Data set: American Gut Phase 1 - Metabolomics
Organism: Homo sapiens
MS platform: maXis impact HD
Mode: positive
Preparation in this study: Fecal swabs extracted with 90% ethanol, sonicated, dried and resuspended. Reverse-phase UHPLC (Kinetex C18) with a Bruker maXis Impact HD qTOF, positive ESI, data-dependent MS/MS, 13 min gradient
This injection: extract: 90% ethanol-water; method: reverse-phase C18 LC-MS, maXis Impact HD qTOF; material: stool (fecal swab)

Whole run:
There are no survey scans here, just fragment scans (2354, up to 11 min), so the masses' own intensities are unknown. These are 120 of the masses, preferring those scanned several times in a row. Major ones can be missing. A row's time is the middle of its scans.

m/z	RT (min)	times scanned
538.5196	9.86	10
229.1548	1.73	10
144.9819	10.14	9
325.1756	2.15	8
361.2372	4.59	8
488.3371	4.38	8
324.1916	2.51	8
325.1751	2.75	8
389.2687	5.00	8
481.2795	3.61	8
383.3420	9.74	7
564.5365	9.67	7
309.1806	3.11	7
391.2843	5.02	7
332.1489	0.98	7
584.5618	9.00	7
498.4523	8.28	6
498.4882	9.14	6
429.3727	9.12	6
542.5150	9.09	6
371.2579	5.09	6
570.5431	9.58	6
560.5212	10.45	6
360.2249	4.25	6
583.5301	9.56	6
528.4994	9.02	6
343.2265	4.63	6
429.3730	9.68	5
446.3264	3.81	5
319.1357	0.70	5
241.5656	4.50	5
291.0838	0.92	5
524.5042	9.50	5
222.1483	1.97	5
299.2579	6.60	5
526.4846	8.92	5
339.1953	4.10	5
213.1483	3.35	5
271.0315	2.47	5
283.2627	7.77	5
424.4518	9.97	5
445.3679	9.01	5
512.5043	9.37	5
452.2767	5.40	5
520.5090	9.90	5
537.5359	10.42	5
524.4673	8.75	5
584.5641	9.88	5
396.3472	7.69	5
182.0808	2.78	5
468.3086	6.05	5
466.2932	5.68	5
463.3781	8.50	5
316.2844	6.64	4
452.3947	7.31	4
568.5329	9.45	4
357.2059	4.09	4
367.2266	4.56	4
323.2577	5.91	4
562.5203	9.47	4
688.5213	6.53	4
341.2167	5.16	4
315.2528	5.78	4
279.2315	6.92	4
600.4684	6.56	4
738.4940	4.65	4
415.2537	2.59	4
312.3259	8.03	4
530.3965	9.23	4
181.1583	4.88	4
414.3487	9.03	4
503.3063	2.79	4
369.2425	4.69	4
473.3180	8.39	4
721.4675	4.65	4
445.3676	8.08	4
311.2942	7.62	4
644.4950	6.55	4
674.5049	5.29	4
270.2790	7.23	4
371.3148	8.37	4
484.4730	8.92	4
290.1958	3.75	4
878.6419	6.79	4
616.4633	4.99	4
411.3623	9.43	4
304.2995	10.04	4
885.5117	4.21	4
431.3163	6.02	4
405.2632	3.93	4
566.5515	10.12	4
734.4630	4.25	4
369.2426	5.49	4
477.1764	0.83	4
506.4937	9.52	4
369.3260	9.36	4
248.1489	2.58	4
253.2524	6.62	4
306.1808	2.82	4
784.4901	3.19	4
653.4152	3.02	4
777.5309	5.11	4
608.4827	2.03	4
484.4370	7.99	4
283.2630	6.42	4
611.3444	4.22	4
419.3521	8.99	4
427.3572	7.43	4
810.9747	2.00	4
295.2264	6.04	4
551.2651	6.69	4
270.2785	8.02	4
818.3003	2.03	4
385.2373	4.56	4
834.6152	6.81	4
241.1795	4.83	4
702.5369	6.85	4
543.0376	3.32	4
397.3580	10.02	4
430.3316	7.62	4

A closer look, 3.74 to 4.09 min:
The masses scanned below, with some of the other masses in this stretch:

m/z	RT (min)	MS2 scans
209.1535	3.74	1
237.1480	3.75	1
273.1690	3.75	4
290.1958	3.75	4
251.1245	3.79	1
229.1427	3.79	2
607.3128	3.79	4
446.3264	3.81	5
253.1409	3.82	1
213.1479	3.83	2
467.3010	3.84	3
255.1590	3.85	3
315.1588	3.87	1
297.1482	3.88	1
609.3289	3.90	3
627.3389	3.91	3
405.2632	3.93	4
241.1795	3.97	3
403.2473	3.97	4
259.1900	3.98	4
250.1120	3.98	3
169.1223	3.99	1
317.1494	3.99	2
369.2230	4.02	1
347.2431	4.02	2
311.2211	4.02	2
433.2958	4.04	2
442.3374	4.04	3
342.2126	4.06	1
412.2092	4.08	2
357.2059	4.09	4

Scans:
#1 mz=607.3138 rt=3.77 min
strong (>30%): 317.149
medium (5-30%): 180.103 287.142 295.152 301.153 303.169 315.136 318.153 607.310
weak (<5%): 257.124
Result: C33H43N4O7+; most likely C33H42N4O7 as [M+H]+. No structure assigned. (p = 0.96).
Peaks:
- 257.124: C10H17N4O4+
- 287.142: C21H19O+
- 301.153: C17H21N2O3+
- 303.169: C17H23N2O3+
- 317.149: C17H21N2O4+
- 607.310: C33H43N4O7+ (precursor)
Candidates for C33H42N4O7 [M+H]+, with the chance of each:
- C=CC1=C(C)C(Cc2[nH]c(Cc3[nH]c(C=C4NC(=O)C(C)C4CC)c(C)c3CCC(=O)O)c(CC(O)C(=O)O)c2C)NC1=O, p=0.08
- C=CC1=C(C)C(Cc2[nH]c(Cc3[nH]c(C=C4NC(=O)C(C)C4CCO)c(C)c3CCC(=O)O)c(CCC(=O)O)c2C)NC1=O, p=0.04
- C=CC1=C(C)C(Cc2[nH]c(Cc3[nH]c(C=C4NC(=O)C(C)C4C(C)O)c(C)c3CCC(=O)O)c(CCC(=O)O)c2C)NC1=O, p=0.04
- CC=C1C(=O)NC(Cc2[nH]c(Cc3[nH]c(C=C4NC(=O)C(C)C4CC)c(C)c3CCC(=O)O)c(CCC(=O)O)c2C)C1=CO, p=0.03
- none of these, p=0.81

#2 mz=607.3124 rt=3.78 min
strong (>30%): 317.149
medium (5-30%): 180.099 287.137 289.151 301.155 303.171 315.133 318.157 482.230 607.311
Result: C33H43N4O7+; most likely C33H42N4O7 as [M+H]+. No structure assigned. (p = 0.96). Class: Tetrapyrroles and derivatives.
Peaks:
- 301.155: C17H21N2O3+
- 303.171: C20H21N3+•
- 315.133: C17H19N2O4+
- 317.149: C17H21N2O4+
- 318.157: C17H22N2O4+•
- 482.230: C31H32NO4+
- 607.311: C33H43N4O7+ (precursor)
Candidates for C33H42N4O7 [M+H]+, with the chance of each:
- C=CC1=C(C)C(Cc2[nH]c(Cc3[nH]c(C=C4NC(=O)C(C)C4CC)c(C)c3CCC(=O)O)c(CC(O)C(=O)O)c2C)NC1=O, p=0.08
- C=CC1=C(C)C(Cc2[nH]c(Cc3[nH]c(C=C4NC(=O)C(C)C4CCO)c(C)c3CCC(=O)O)c(CCC(=O)O)c2C)NC1=O, p=0.04
- C=CC1=C(C)C(Cc2[nH]c(Cc3[nH]c(C=C4NC(=O)C(C)C4C(C)O)c(C)c3CCC(=O)O)c(CCC(=O)O)c2C)NC1=O, p=0.04
- CC=C1C(=O)NC(Cc2[nH]c(Cc3[nH]c(C=C4NC(=O)C(C)C4CC)c(C)c3CCC(=O)O)c(CCC(=O)O)c2C)C1=CO, p=0.03
- none of these, p=0.81

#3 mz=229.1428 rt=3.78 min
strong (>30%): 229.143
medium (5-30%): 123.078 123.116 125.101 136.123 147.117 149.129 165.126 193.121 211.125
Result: Tentative composition C12H21O4+.

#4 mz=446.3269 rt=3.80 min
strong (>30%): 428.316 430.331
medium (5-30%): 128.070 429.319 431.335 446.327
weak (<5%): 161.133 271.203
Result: Tentative composition C27H44NO4+. A better scan would help confirm this. (p = 0.77).
Peaks:
- 128.070: C6H10NO2+
- 161.133: C12H17+
- 428.316: C27H42NO3+ (loss of H2O)
- 446.327: C27H44NO4+ (precursor)

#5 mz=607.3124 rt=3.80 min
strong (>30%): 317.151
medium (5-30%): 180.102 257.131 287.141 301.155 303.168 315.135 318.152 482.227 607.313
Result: C33H43N4O7+; most likely C33H42N4O7 as [M+H]+. No structure assigned. (p = 0.97). Class: Tetrapyrroles and derivatives.
Peaks:
- 180.102: C10H14NO2+
- 257.131: C20H17+
- 301.155: C17H21N2O3+
- 315.135: C17H19N2O4+
- 317.151: C17H21N2O4+
- 482.227: C26H32N3O6+ (loss of C7H11NO)
- 607.313: C33H43N4O7+ (precursor)
Candidates for C33H42N4O7 [M+H]+, with the chance of each:
- C=CC1=C(C)C(Cc2[nH]c(Cc3[nH]c(C=C4NC(=O)C(C)C4CC)c(C)c3CCC(=O)O)c(CC(O)C(=O)O)c2C)NC1=O, p=0.08
- C=CC1=C(C)C(Cc2[nH]c(Cc3[nH]c(C=C4NC(=O)C(C)C4CCO)c(C)c3CCC(=O)O)c(CCC(=O)O)c2C)NC1=O, p=0.04
- C=CC1=C(C)C(Cc2[nH]c(Cc3[nH]c(C=C4NC(=O)C(C)C4C(C)O)c(C)c3CCC(=O)O)c(CCC(=O)O)c2C)NC1=O, p=0.04
- CC=C1C(=O)NC(Cc2[nH]c(Cc3[nH]c(C=C4NC(=O)C(C)C4CC)c(C)c3CCC(=O)O)c(CCC(=O)O)c2C)C1=CO, p=0.03
- none of these, p=0.81

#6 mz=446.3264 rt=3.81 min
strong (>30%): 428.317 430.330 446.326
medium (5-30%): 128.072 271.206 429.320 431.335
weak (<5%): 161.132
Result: The ion is C27H44NO4+. (p = 0.99). Class: Steroids and steroid derivatives.
Peaks:
- 271.206: C19H27O+ (loss of C8H17NO3)
- 428.317: C27H42NO3+ (loss of H2O)
- 446.326: C27H44NO4+ (precursor)

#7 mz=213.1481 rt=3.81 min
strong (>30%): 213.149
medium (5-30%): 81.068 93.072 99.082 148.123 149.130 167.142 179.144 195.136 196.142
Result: Losses from the precursor: CH2O2 to 167.142.

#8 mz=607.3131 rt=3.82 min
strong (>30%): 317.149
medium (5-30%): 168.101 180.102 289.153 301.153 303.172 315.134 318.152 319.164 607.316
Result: C33H43N4O7+; most likely C33H42N4O7 as [M+H]+. No structure assigned. (p = 0.96). Class: Tetrapyrroles and derivatives.
Peaks:
- 168.101: C9H14NO2+
- 180.102: C10H14NO2+
- 301.153: C17H21N2O3+
- 303.172: C20H21N3+•
- 315.134: C17H19N2O4+
- 317.149: C17H21N2O4+
- 319.164: C17H23N2O4+
- 607.316: C33H43N4O7+ (precursor)
Candidates for C33H42N4O7 [M+H]+, with the chance of each:
- C=CC1=C(C)C(Cc2[nH]c(Cc3[nH]c(C=C4NC(=O)C(C)C4CC)c(C)c3CCC(=O)O)c(CC(O)C(=O)O)c2C)NC1=O, p=0.08
- C=CC1=C(C)C(Cc2[nH]c(Cc3[nH]c(C=C4NC(=O)C(C)C4CCO)c(C)c3CCC(=O)O)c(CCC(=O)O)c2C)NC1=O, p=0.04
- C=CC1=C(C)C(Cc2[nH]c(Cc3[nH]c(C=C4NC(=O)C(C)C4C(C)O)c(C)c3CCC(=O)O)c(CCC(=O)O)c2C)NC1=O, p=0.04
- CC=C1C(=O)NC(Cc2[nH]c(Cc3[nH]c(C=C4NC(=O)C(C)C4CC)c(C)c3CCC(=O)O)c(CCC(=O)O)c2C)C1=CO, p=0.03
- none of these, p=0.81

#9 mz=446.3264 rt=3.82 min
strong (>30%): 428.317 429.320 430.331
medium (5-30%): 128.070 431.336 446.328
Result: The ion is C27H44NO4+. (p = 0.99). Class: Steroids and steroid derivatives.
Peaks:
- 128.070: C6H10NO2+
- 428.317: C27H42NO3+ (loss of H2O)
- 446.328: C27H44NO4+ (precursor)

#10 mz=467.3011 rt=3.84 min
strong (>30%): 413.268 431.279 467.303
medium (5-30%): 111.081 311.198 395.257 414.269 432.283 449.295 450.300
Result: Losses from the precursor: 2 H2O to 431.279, 3 H2O to 413.268. By mass alone: 111.081 C7H11O+.

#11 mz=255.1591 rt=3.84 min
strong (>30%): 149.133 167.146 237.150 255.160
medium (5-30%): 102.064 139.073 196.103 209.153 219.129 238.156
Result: Tentative composition C14H23O4+.

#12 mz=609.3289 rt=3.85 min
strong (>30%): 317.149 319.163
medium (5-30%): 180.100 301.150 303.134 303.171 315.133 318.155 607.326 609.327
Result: C33H45N4O7+; most likely C33H44N4O7 as [M+H]+. No structure assigned. (p = 0.80). Class: Tetrapyrroles and derivatives. A better scan would help confirm this.
Peaks:
- 180.100: C8H12N4O+•
- 301.150: C12H21N4O5+
- 303.134: C16H19N2O4+
- 303.171: C17H23N2O3+
- 315.133: C17H19N2O4+
- 317.149: C17H21N2O4+
- 609.327: C33H45N4O7+ (precursor)
Candidates for C33H44N4O7 [M+H]+, with the chance of each:
- CCC1=C(C)C(Cc2[nH]c(Cc3[nH]c(CC4NC(=O)C(C)=C4CCO)c(C)c3CCC(=O)O)c(CCC(=O)O)c2C)NC1=O, p=0.22
- CC=C1C(=O)NC(Cc2[nH]c(Cc3[nH]c(=CC4NC(=O)C(C)C4CC)c(=CO)c3CCC(=O)O)c(CCC(=O)O)c2C)C1C, p=0.03
- CCC1C(=O)NC(Cc2[nH]c(Cc3[nH]c(C=C4NC(=O)C(C)C4CC)c(C)c3CCC(=O)O)c(CCC(=O)O)c2C)C1=CO, p=0.03
- none of these, p=0.72

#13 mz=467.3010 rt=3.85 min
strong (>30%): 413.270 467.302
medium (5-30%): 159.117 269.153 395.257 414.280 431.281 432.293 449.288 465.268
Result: Tentative composition C26H43O7+. A better scan would help confirm this.

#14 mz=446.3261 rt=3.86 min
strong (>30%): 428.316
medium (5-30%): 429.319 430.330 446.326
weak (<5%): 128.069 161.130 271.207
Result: The ion is C27H44NO4+. (p = 1.00). Class: Steroids and steroid derivatives.
Peaks:
- 428.316: C27H42NO3+ (loss of H2O)
- 446.326: C27H44NO4+ (precursor)

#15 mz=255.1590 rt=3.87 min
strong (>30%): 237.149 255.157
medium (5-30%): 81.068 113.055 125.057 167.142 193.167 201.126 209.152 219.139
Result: Losses from the precursor: H2O to 237.149, 2 H2O to 219.139.

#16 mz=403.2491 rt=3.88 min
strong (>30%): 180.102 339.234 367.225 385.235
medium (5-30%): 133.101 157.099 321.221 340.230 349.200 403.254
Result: The ion is C24H35O5+. A better scan would help confirm this.

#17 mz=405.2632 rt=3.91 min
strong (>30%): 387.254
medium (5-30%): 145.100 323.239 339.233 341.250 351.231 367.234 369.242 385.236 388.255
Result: C24H37O5+; most likely C24H36O5 as [M+H]+. No structure assigned. (p = 0.71). Class: Steroids and steroid derivatives.
Peaks:
- 339.233: C23H31O2+
- 351.231: C24H31O2+ (loss of 3 H2O)
- 369.242: C24H33O3+ (loss of 2 H2O)
- 387.254: C24H35O4+ (loss of H2O)
Candidates for C24H36O5 [M+H]+, with the chance of each:
- 2beta,3beta-Dihydroxy-6-oxo-5alpha-chol-7-en-24-oic acid, CC(CCC(=O)O)C1CCC2C3=CC(=O)C4CC(O)C(O)CC4(C)C3CCC21C, p=0.13
- 3alpha,12alpha-Dihydroxy-6-oxo-5beta-chol-7-en-24-oic Acid, CC(CCC(=O)O)C1CCC2C3=CC(=O)C4CC(O)CCC4(C)C3CC(O)C21C, p=0.11
- 3alpha-Hydroxy-1,7-dioxo-5beta-cholan-24-oic Acid, CC(CCC(=O)O)C1CCC2C3C(=O)CC4CC(O)CC(=O)C4(C)C3CCC12C, p=0.06
- none of these, p=0.70

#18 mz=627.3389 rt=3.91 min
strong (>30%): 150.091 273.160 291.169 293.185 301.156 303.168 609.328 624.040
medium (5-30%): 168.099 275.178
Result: Tentative composition C33H47N4O8+. (p = 0.57).
Peaks:
- 150.091: C9H12NO+
- 168.099: C4H14N3O4+
- 273.160: C16H21N2O2+
- 275.178: C21H23+
- 291.169: C16H23N2O3+
- 293.185: C16H25N2O3+
- 301.156: C20H19N3+•
- 609.328: C33H45N4O7+ (loss of H2O)

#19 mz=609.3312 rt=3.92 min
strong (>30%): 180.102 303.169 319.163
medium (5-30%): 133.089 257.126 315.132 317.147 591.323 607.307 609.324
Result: C38H45N2O5+; most likely C38H44N2O5 as [M+H]+. No structure assigned. (p = 0.75). Class: Benzene and substituted derivatives.
Peaks:
- 180.102: C10H14NO2+
- 257.126: C12H19NO5+•
- 303.169: C17H23N2O3+
- 315.132: C17H19N2O4+
- 319.163: C17H23N2O4+
- 591.323: C38H43N2O4+ (loss of H2O)
Candidates for C38H44N2O5 [M+H]+, with the chance of each:
- Cc1cccc(C)c1OCC(=O)NC(Cc1ccccc1)CC(O)C(Cc1ccccc1)NC(=O)COc1c(C)cccc1C, p=0.43
- Cc1cccc(C)c1OCC(=O)NC(CCC(Cc1cccc(O)c1)NC(=O)COc1c(C)cccc1C)Cc1ccccc1 (in silico), p=0.03
- none of these, p=0.54

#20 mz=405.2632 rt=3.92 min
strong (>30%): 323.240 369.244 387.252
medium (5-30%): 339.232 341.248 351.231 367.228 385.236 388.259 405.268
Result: C24H37O5+; most likely C24H36O5 as [M+H]+. No structure assigned.

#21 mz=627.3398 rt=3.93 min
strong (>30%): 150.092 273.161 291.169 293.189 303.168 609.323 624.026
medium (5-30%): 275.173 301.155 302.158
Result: C33H47N4O8+; most likely C33H46N4O8 as [M+H]+. No structure assigned. (p = 0.80). Class: Tetrapyrroles and derivatives.
Peaks:
- 291.169: C16H23N2O3+
- 293.189: C21H25O+
- 301.155: C17H21N2O3+
- 302.158: C14H24NO6+

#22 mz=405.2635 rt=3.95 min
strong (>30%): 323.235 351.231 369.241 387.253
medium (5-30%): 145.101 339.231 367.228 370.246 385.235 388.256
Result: C24H37O5+; most likely C24H36O5 as [M+H]+. No structure assigned. (p = 0.94). Class: Steroids and steroid derivatives.
Peaks:
- 145.101: C11H13+
- 339.231: C23H31O2+
- 351.231: C24H31O2+ (loss of 3 H2O)
- 369.241: C24H33O3+ (loss of 2 H2O)
- 387.253: C24H35O4+ (loss of H2O)
Candidates for C24H36O5 [M+H]+, with the chance of each:
- 7beta-hydroxy-3,12-dioxo-5beta-cholan-24-oate, CC(CCC(=O)O)C1CCC2C3C(O)CC4CC(=O)CCC4(C)C3CC(=O)C12C, p=0.19
- 3alpha-Hydroxy-1,7-dioxo-5beta-cholan-24-oic Acid, CC(CCC(=O)O)C1CCC2C3C(=O)CC4CC(O)CC(=O)C4(C)C3CCC12C, p=0.05
- 6,7-diketolithocholic acid, CC(CCC(=O)O)C1CCC2C3C(=O)C(=O)C4CC(O)CCC4(C)C3CCC12C, p=0.05
- 2beta,3beta-Dihydroxy-6-oxo-5alpha-chol-7-en-24-oic acid, CC(CCC(=O)O)C1CCC2C3=CC(=O)C4CC(O)C(O)CC4(C)C3CCC21C, p=0.03
- none of these, p=0.68

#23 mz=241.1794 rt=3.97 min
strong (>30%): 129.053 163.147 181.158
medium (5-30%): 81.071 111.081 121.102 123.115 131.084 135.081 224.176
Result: Losses from the precursor: C2H4O2 to 181.158. By mass alone: 163.147 C12H19+.

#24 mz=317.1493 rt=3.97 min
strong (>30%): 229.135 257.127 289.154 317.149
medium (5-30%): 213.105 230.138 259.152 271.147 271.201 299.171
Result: C17H21N2O4+; most likely C17H20N2O4 as [M+H]+. No structure assigned.

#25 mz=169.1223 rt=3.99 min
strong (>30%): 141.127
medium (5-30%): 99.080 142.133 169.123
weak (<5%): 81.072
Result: Tentative composition C10H17O2+. The call may need more than this one scan. (p = 0.69).
Peaks:
- 99.080: C6H11O+ (loss of C4H6O)
- 141.127: C9H17O+ (loss of CO)
- 169.123: C10H17O2+ (precursor)

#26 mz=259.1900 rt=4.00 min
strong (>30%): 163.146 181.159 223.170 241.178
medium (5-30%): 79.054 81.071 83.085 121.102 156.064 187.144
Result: C14H27O4+; most likely C14H26O4 as [M+H]+. No structure assigned.

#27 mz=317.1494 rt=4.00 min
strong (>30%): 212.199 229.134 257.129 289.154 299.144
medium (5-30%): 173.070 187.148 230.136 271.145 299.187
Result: C17H21N2O4+; most likely C17H20N2O4 as [M+H]+. No structure assigned. (p = 0.87).
Peaks:
- 173.070: C10H9N2O+ (loss of C7H12O3)
- 187.148: C14H19+ (loss of C3H2N2O4)
- 229.134: C14H17N2O+ (loss of C3H4O3)
- 257.129: C15H17N2O2+ (loss of C2H4O2)
- 271.145: C16H19N2O2+ (loss of CH2O2)
- 289.154: C16H21N2O3+ (loss of CO)

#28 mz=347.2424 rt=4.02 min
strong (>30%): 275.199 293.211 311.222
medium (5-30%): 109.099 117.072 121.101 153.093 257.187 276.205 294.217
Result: C18H35O6+; most likely C18H34O6 as [M+H]+. No structure assigned. A better scan would help confirm this. (p = 0.75).
Peaks:
- 121.101: C9H13+
- 275.199: C18H27O2+
- 293.211: C18H29O3+ (loss of 3 H2O)
- 311.222: C18H31O4+ (loss of 2 H2O)
Candidates for C18H34O6 [M+H]+, with the chance of each:
- Phloionic acid, O=C(O)CCCCCCCC(O)C(O)CCCCCCCC(=O)O, p=0.32
- 13-(2,3-dihydroxycyclopentyl)-6,7-dihydroxytridecanoic acid, O=C(O)CCCCC(O)C(O)CCCCCCC1CCC(O)C1O, p=0.03
- CCCCCC(O)C(O)C1OC1C(O)CCCCCCCC(=O)O, p=0.03
- none of these, p=0.62

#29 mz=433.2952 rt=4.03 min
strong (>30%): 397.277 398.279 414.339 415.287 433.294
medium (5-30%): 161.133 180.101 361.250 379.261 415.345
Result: Tentative composition C26H41O5+.

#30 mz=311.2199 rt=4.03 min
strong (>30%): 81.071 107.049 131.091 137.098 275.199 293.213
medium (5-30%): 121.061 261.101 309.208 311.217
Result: Tentative composition C18H31O4+. A better scan would help confirm this. Much of the strong signal is not assigned to this ion.

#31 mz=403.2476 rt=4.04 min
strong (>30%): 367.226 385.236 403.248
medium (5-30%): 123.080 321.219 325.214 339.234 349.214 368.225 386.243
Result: The ion is C24H35O5+. (p = 1.00).
Peaks:
- 123.080: C8H11O+
- 349.214: C24H29O2+ (loss of 3 H2O)
- 367.226: C24H31O3+ (loss of 2 H2O)
- 385.236: C24H33O4+ (loss of H2O)
- 386.243: C24H34O4+•
- 403.248: C24H35O5+ (precursor)
Candidates for C24H34O5 [M+H]+, with the chance of each:
- Dehydrocholic acid, CC(CCC(=O)O)C1CCC2C3C(=O)CC4CC(=O)CCC4(C)C3CC(=O)C12C, p=0.26
- CC(CCC(=O)O)C1CCC2C3CC(=O)C4CC(=O)CCC4(C)C3CC(=O)C12C, p=0.06
- 1,3,7-Trioxo-5beta-cholan-24-oic Acid, CC(CCC(=O)O)C1CCC2C3C(=O)CC4CC(=O)CC(=O)C4(C)C3CCC12C, p=0.05
- none of these, p=0.63

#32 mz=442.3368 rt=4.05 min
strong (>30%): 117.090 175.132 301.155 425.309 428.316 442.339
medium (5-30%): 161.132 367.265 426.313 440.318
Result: [M+NH4]+ of C21H44O8; best candidate, uncertain: PPG (7), CC(O)COC(C)COC(C)COC(C)COC(C)COC(C)COC(C)CO. (p = 0.52). Class: Organooxygen compounds.
Peaks:
- 117.090: C6H13O2+
- 161.132: C12H17+
- 175.132: C9H19O3+
- 425.309: C21H45O8+ (loss of NH3)
- 442.339: C21H48NO8+ (precursor)
Candidates for C21H44O8 [M+NH4]+, with the chance of each:
- PPG (7), CC(O)COC(C)COC(C)COC(C)COC(C)COC(C)COC(C)CO, p=0.52
- none of these, p=0.48

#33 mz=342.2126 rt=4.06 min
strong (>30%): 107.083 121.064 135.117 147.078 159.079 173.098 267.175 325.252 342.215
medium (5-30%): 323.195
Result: By mass alone: 135.117 C10H15+.

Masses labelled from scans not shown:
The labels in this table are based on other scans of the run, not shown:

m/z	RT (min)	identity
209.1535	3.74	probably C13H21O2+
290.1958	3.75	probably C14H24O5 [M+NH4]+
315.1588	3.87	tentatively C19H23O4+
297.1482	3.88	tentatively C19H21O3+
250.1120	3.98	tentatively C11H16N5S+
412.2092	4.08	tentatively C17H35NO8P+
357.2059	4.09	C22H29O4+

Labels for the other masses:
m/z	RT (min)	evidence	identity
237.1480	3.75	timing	probably [M+H-2H2O]+ of the molecule that gives 290.1958 (C14H24O5)
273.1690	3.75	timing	probably [M+H]+ of the molecule that gives 290.1958 (C14H24O5)
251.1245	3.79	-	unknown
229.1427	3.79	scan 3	tentatively C12H21O4+
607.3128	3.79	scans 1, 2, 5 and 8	probably C33H42N4O7 [M+H]+
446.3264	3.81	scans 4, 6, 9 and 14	tentatively C27H44NO4+
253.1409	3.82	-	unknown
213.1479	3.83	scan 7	unknown
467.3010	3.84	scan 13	tentatively C26H43O7+
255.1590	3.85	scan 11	tentatively C14H23O4+
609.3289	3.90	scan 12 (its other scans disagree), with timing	probably [M+H-H2O]+ of the molecule that gives 627.3389 (C33H46N4O8)
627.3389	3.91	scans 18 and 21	probably C33H46N4O8 [M+H]+
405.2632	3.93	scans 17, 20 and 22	probably C24H36O5 [M+H]+
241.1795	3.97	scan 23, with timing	probably [M+H-H2O]+ of the molecule that gives 259.1900 (C14H26O4)
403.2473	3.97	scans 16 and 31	probably C24H35O5+
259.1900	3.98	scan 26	probably C14H26O4 [M+H]+
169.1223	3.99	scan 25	tentatively C10H17O2+
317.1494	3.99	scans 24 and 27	probably C17H20N2O4 [M+H]+
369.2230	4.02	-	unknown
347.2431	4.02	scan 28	probably C18H34O6 [M+H]+
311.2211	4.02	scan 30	tentatively C18H31O4+ (the spectrum may be mixed)
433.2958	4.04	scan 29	tentatively C26H41O5+
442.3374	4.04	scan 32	tentatively PPG (7), C21H44O8 [M+NH4]+, usually a lab contaminant
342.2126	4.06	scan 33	unknown

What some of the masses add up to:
- At 3.75 min, 3 masses probably come from one molecule, C14H24O5: 290.1958 [M+NH4]+, 273.1690 [M+H]+ and 237.1480 [M+H-2H2O]+.
- At 3.91 min, 2 masses probably come from one molecule, C33H46N4O8: 627.3389 [M+H]+ and 609.3289 [M+H-H2O]+.
- At 3.98 min, 2 masses probably come from one molecule, C14H26O4: 259.1900 [M+H]+ and 241.1795 [M+H-H2O]+.